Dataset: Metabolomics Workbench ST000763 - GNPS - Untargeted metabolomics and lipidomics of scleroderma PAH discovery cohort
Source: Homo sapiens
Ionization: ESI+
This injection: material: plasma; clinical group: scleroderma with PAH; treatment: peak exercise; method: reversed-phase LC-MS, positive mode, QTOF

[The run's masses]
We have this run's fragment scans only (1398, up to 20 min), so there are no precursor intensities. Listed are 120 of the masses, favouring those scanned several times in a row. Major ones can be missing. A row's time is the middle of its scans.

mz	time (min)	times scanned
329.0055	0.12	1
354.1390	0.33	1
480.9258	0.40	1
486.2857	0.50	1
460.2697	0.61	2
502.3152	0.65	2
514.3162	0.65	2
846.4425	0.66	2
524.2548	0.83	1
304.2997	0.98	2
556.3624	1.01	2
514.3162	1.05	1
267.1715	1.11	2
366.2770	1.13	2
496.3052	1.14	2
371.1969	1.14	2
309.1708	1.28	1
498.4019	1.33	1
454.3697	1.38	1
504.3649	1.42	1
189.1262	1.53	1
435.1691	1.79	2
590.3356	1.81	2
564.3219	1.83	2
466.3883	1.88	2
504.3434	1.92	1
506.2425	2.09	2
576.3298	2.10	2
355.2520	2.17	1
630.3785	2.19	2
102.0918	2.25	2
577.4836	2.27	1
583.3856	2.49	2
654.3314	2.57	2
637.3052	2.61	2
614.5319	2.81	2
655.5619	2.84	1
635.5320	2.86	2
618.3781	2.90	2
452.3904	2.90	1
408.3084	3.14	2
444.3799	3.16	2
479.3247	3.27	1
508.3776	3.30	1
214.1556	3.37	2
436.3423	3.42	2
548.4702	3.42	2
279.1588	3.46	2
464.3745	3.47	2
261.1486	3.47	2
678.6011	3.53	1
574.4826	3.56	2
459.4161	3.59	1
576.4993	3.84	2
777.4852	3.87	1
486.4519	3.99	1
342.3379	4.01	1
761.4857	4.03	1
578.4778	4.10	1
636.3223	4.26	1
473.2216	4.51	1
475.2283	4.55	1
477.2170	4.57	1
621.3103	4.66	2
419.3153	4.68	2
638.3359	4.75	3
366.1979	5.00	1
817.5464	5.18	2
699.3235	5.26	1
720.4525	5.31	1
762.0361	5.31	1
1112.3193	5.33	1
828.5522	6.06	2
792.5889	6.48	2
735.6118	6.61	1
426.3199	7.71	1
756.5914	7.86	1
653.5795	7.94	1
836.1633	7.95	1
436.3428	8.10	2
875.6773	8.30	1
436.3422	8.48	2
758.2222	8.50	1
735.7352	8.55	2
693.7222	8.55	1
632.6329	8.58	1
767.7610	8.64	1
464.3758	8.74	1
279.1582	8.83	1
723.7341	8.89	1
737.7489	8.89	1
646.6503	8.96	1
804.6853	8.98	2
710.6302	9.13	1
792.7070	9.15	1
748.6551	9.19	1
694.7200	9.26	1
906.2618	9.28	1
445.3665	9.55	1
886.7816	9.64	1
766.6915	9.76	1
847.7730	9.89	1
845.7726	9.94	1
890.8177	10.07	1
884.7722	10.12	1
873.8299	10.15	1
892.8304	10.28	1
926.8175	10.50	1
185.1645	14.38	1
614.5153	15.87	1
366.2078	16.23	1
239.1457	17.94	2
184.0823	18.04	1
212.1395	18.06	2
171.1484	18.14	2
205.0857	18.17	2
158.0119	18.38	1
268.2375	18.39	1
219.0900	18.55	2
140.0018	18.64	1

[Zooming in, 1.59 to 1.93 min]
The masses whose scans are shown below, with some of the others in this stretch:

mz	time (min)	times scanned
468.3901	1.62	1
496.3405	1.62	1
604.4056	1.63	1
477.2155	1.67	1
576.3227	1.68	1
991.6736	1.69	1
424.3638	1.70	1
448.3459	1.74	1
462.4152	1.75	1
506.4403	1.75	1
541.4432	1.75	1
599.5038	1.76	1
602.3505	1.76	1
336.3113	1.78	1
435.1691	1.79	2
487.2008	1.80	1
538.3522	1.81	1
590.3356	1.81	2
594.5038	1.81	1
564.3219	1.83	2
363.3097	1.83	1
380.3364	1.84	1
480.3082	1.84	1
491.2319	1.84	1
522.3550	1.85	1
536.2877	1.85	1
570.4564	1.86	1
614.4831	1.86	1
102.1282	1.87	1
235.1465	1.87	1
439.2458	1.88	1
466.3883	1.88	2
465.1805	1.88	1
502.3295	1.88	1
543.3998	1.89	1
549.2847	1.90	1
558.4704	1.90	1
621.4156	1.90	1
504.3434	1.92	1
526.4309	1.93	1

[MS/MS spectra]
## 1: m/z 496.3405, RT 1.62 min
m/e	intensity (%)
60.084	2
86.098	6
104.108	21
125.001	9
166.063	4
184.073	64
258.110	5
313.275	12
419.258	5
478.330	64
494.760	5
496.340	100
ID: Fragments are those of a lysophosphatidylcholine. Mass fits LPC 16:0, C24H50NO7P, as [M+H]+. Branching and the place of the chain on the backbone are not determined.
Fragment ions: 104.108 C5H14NO+; 125.001 C2H6O4P+; 166.063 C5H13NO3P+; 184.073 C5H15NO4P+; 258.110 C8H21NO6P+; 313.275 C19H37O3+; 419.258 C21H40O6P+; 478.330 C24H49NO6P+ (H2O lost); 496.340 C24H51NO7P+ precursor

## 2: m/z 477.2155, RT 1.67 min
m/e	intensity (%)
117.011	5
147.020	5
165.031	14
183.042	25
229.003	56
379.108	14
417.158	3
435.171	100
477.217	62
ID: Tentative composition C22H39O7P2+. (p = 0.74). Class: Benzene and substituted derivatives.
Fragment ions: 147.020 C5H8O3P+; 165.031 C5H10O4P+; 229.003 C5H11O6P2+; 379.108 C15H25O7P2+ (C7H14 lost); 435.171 C19H33O7P2+ (C3H6 lost); 477.217 C22H39O7P2+ precursor

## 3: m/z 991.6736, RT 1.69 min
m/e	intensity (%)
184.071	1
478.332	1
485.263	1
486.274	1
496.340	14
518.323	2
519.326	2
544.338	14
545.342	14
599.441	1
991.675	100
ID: Elutes with scan 1, and the two masses fit one molecule, C24H50NO7P, as [M+H]+ there and [2M+H]+ here. The ion is then C48H101N2O14P2+.

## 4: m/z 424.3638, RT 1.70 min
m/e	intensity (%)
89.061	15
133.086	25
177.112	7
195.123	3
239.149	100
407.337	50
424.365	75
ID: Likely Laureth-5, CCCCCCCCCCCCOCCOCCOCCOCCOCCO or a close isomer (C22H46O6, [M+NH4]+). (p = 0.78).
Fragment ions: 239.149 C10H23O6+; 407.337 C22H47O6+ (NH3 lost); 424.365 C22H50NO6+ precursor

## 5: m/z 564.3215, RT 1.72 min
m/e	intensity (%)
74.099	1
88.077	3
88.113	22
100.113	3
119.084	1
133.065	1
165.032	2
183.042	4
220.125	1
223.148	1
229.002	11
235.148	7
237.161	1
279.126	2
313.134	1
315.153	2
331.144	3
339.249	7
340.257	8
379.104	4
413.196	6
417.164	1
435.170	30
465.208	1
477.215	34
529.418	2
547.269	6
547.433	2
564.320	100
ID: Fragments with one fitting formula: 100.113 C6H14N+, 88.113 C5H14N+.

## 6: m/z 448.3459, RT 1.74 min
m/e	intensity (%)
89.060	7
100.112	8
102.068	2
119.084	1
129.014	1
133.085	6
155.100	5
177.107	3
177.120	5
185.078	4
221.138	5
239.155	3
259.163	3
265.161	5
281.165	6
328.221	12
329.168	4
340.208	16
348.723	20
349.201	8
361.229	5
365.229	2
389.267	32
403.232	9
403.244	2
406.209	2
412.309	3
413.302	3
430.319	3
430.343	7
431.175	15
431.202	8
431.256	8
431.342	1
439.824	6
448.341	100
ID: Fragments with one fitting formula: 100.112 C6H14N+, 89.060 C4H9O2+. Possible markers: 89.060 (polyethylene glycol unit).

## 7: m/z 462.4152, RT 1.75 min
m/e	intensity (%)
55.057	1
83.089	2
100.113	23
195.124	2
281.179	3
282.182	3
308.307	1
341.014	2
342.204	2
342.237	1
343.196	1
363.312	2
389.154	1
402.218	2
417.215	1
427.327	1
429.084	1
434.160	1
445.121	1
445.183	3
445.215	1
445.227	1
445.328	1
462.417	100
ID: Tentative formulas, best first: C26H56NO5+ 0.18. Fragments with one fitting formula: 100.113 C6H14N+.

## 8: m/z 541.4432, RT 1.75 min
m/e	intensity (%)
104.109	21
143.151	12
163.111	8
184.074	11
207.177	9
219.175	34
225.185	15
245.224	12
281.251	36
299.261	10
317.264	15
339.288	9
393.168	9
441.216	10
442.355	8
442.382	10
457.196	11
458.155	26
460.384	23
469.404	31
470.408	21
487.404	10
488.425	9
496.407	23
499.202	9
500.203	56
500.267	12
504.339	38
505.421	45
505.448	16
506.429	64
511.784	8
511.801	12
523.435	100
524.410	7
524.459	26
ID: Tentative composition C32H61O6+. A better scan would help confirm this.

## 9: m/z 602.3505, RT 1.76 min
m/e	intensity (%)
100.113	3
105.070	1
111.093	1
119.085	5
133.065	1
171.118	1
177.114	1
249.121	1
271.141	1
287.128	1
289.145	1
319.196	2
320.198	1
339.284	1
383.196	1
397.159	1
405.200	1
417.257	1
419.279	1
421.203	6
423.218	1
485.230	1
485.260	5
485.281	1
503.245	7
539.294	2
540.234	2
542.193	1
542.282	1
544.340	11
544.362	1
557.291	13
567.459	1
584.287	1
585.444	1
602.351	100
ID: Losses from the precursor: C2H7N to 557.291. Fragments with one fitting formula: 171.118 C13H15+, 119.085 C9H11+, 105.070 C8H9+, 100.113 C6H14N+.

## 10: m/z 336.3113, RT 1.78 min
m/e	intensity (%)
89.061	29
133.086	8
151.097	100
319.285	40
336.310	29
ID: Likely Triethylene Glycol Monododecyl Ether, CCCCCCCCCCCCOCCOCCOCCO or a close isomer (C18H38O4, [M+NH4]+). (p = 0.70). Class: Organooxygen compounds.
Fragment ions: 151.097 C6H15O4+; 319.285 C18H39O4+ (NH3 lost); 336.310 C18H42NO4+ precursor

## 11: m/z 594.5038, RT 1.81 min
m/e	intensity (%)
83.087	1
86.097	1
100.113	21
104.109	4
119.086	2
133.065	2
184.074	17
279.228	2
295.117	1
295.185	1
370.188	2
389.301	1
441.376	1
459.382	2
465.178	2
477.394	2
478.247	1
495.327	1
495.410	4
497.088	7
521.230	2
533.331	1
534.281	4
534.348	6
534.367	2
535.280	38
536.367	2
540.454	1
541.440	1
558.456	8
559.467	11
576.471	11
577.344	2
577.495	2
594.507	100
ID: Losses from the precursor: H2O + NH3 to 559.467. Fragments with one fitting formula: 119.086 C9H11+, 100.113 C6H14N+.

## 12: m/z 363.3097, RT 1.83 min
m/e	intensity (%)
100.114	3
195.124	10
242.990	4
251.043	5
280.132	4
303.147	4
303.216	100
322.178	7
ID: Tentative composition C20H43O5+. A better scan would help confirm this. Some main peaks are unassigned, so the spectrum may be mixed.

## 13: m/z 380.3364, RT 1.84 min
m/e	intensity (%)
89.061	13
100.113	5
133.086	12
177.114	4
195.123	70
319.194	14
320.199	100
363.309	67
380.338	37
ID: Ion formula C20H46NO5+; adduct and structure open. (p = 0.99). Class: Organooxygen compounds.
Fragment ions: 195.123 C8H19O5+; 363.309 C20H43O5+ (NH3 lost); 380.338 C20H46NO5+ precursor

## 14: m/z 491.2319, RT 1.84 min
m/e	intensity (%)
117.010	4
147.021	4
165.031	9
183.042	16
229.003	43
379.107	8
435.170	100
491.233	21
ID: Tentative composition C23H41O7P2+. (p = 0.59). Class: Benzene and substituted derivatives.
Fragment ions: 147.021 C5H8O3P+; 165.031 C5H10O4P+; 229.003 C5H11O6P2+; 379.107 C15H25O7P2+; 435.170 C19H33O7P2+ (C4H8 lost); 491.233 C23H41O7P2+ precursor

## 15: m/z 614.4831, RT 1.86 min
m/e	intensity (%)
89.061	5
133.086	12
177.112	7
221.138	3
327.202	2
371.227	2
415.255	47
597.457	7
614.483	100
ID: Likely formula C31H64O10 ([M+NH4]+, ion C31H68NO10+). (p = 0.85).
Structure candidates for C31H64O10 [M+NH4]+, most likely first: CCCCCCCCCCCCCOCCOCCOCCOCCOCCOCCOCCOCCOCCO 0.05; CCCCCCCC(CCCCC)OCCOCCOCCOCCOCCOCCOCCOCCOCCO 0.05; CCCCCCCCCCCC(C)OCCOCCOCCOCCOCCOCCOCCOCCOCCO (in silico) 0.03; other 0.87
Fragment ions: 133.086 C6H13O3+; 177.112 C8H17O4+; 221.138 C10H21O5+; 327.202 C14H31O8+; 371.227 C16H35O9+; 415.255 C18H39O10+; 597.457 C31H65O10+ (NH3 lost); 614.483 C31H68NO10+ precursor

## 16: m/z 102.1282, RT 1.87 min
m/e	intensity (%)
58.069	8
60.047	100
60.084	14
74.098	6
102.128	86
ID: Tentative composition C6H16N+.

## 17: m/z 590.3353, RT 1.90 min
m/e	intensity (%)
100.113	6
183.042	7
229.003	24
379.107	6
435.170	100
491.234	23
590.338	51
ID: Tentative formulas, best first: C29H54NO7P2+ 0.13. Fragments with one fitting formula: 100.113 C6H14N+.

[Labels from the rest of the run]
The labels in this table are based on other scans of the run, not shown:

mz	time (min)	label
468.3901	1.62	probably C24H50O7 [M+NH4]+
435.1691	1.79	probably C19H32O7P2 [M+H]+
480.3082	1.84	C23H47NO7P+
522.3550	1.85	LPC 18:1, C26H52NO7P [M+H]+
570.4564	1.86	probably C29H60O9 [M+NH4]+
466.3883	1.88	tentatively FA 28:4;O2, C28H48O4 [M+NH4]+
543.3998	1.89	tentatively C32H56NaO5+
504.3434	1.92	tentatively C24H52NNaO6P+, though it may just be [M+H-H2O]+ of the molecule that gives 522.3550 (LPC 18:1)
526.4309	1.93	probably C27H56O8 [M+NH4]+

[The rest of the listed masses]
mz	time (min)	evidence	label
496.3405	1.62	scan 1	LPC 16:0, C24H50NO7P [M+H]+
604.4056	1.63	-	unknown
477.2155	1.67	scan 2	tentatively C22H39O7P2+
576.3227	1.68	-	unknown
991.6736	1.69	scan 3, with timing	probably [2M+H]+ of the molecule that gives 496.3405 (LPC 16:0)
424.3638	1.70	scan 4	likely Laureth-5 or an isomer, C22H46O6 [M+NH4]+, usually a lab contaminant
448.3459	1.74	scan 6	unknown
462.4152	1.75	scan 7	unknown
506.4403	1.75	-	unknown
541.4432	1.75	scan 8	tentatively C32H61O6+
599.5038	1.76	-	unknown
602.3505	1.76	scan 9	unknown
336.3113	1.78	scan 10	likely Triethylene Glycol Monododecyl Ether or an isomer, C18H38O4 [M+NH4]+, usually a lab contaminant
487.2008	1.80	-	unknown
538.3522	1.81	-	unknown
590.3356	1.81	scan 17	unknown
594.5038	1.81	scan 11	unknown
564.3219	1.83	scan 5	unknown
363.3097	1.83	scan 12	tentatively C20H43O5+ (the spectrum may be mixed)
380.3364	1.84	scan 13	C20H46NO5+
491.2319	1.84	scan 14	tentatively C23H41O7P2+
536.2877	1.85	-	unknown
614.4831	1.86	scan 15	probably C31H64O10 [M+NH4]+
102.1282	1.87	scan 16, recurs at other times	tentatively C6H16N+ (perhaps background, or a peak's tail)
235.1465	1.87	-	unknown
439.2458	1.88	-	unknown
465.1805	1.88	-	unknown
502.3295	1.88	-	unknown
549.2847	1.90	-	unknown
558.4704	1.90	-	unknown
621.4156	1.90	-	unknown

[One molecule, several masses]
- At 1.62 min, 2 masses probably come from one molecule, LPC 16:0 (C24H50NO7P): 496.3405 [M+H]+ and 991.6736 [2M+H]+.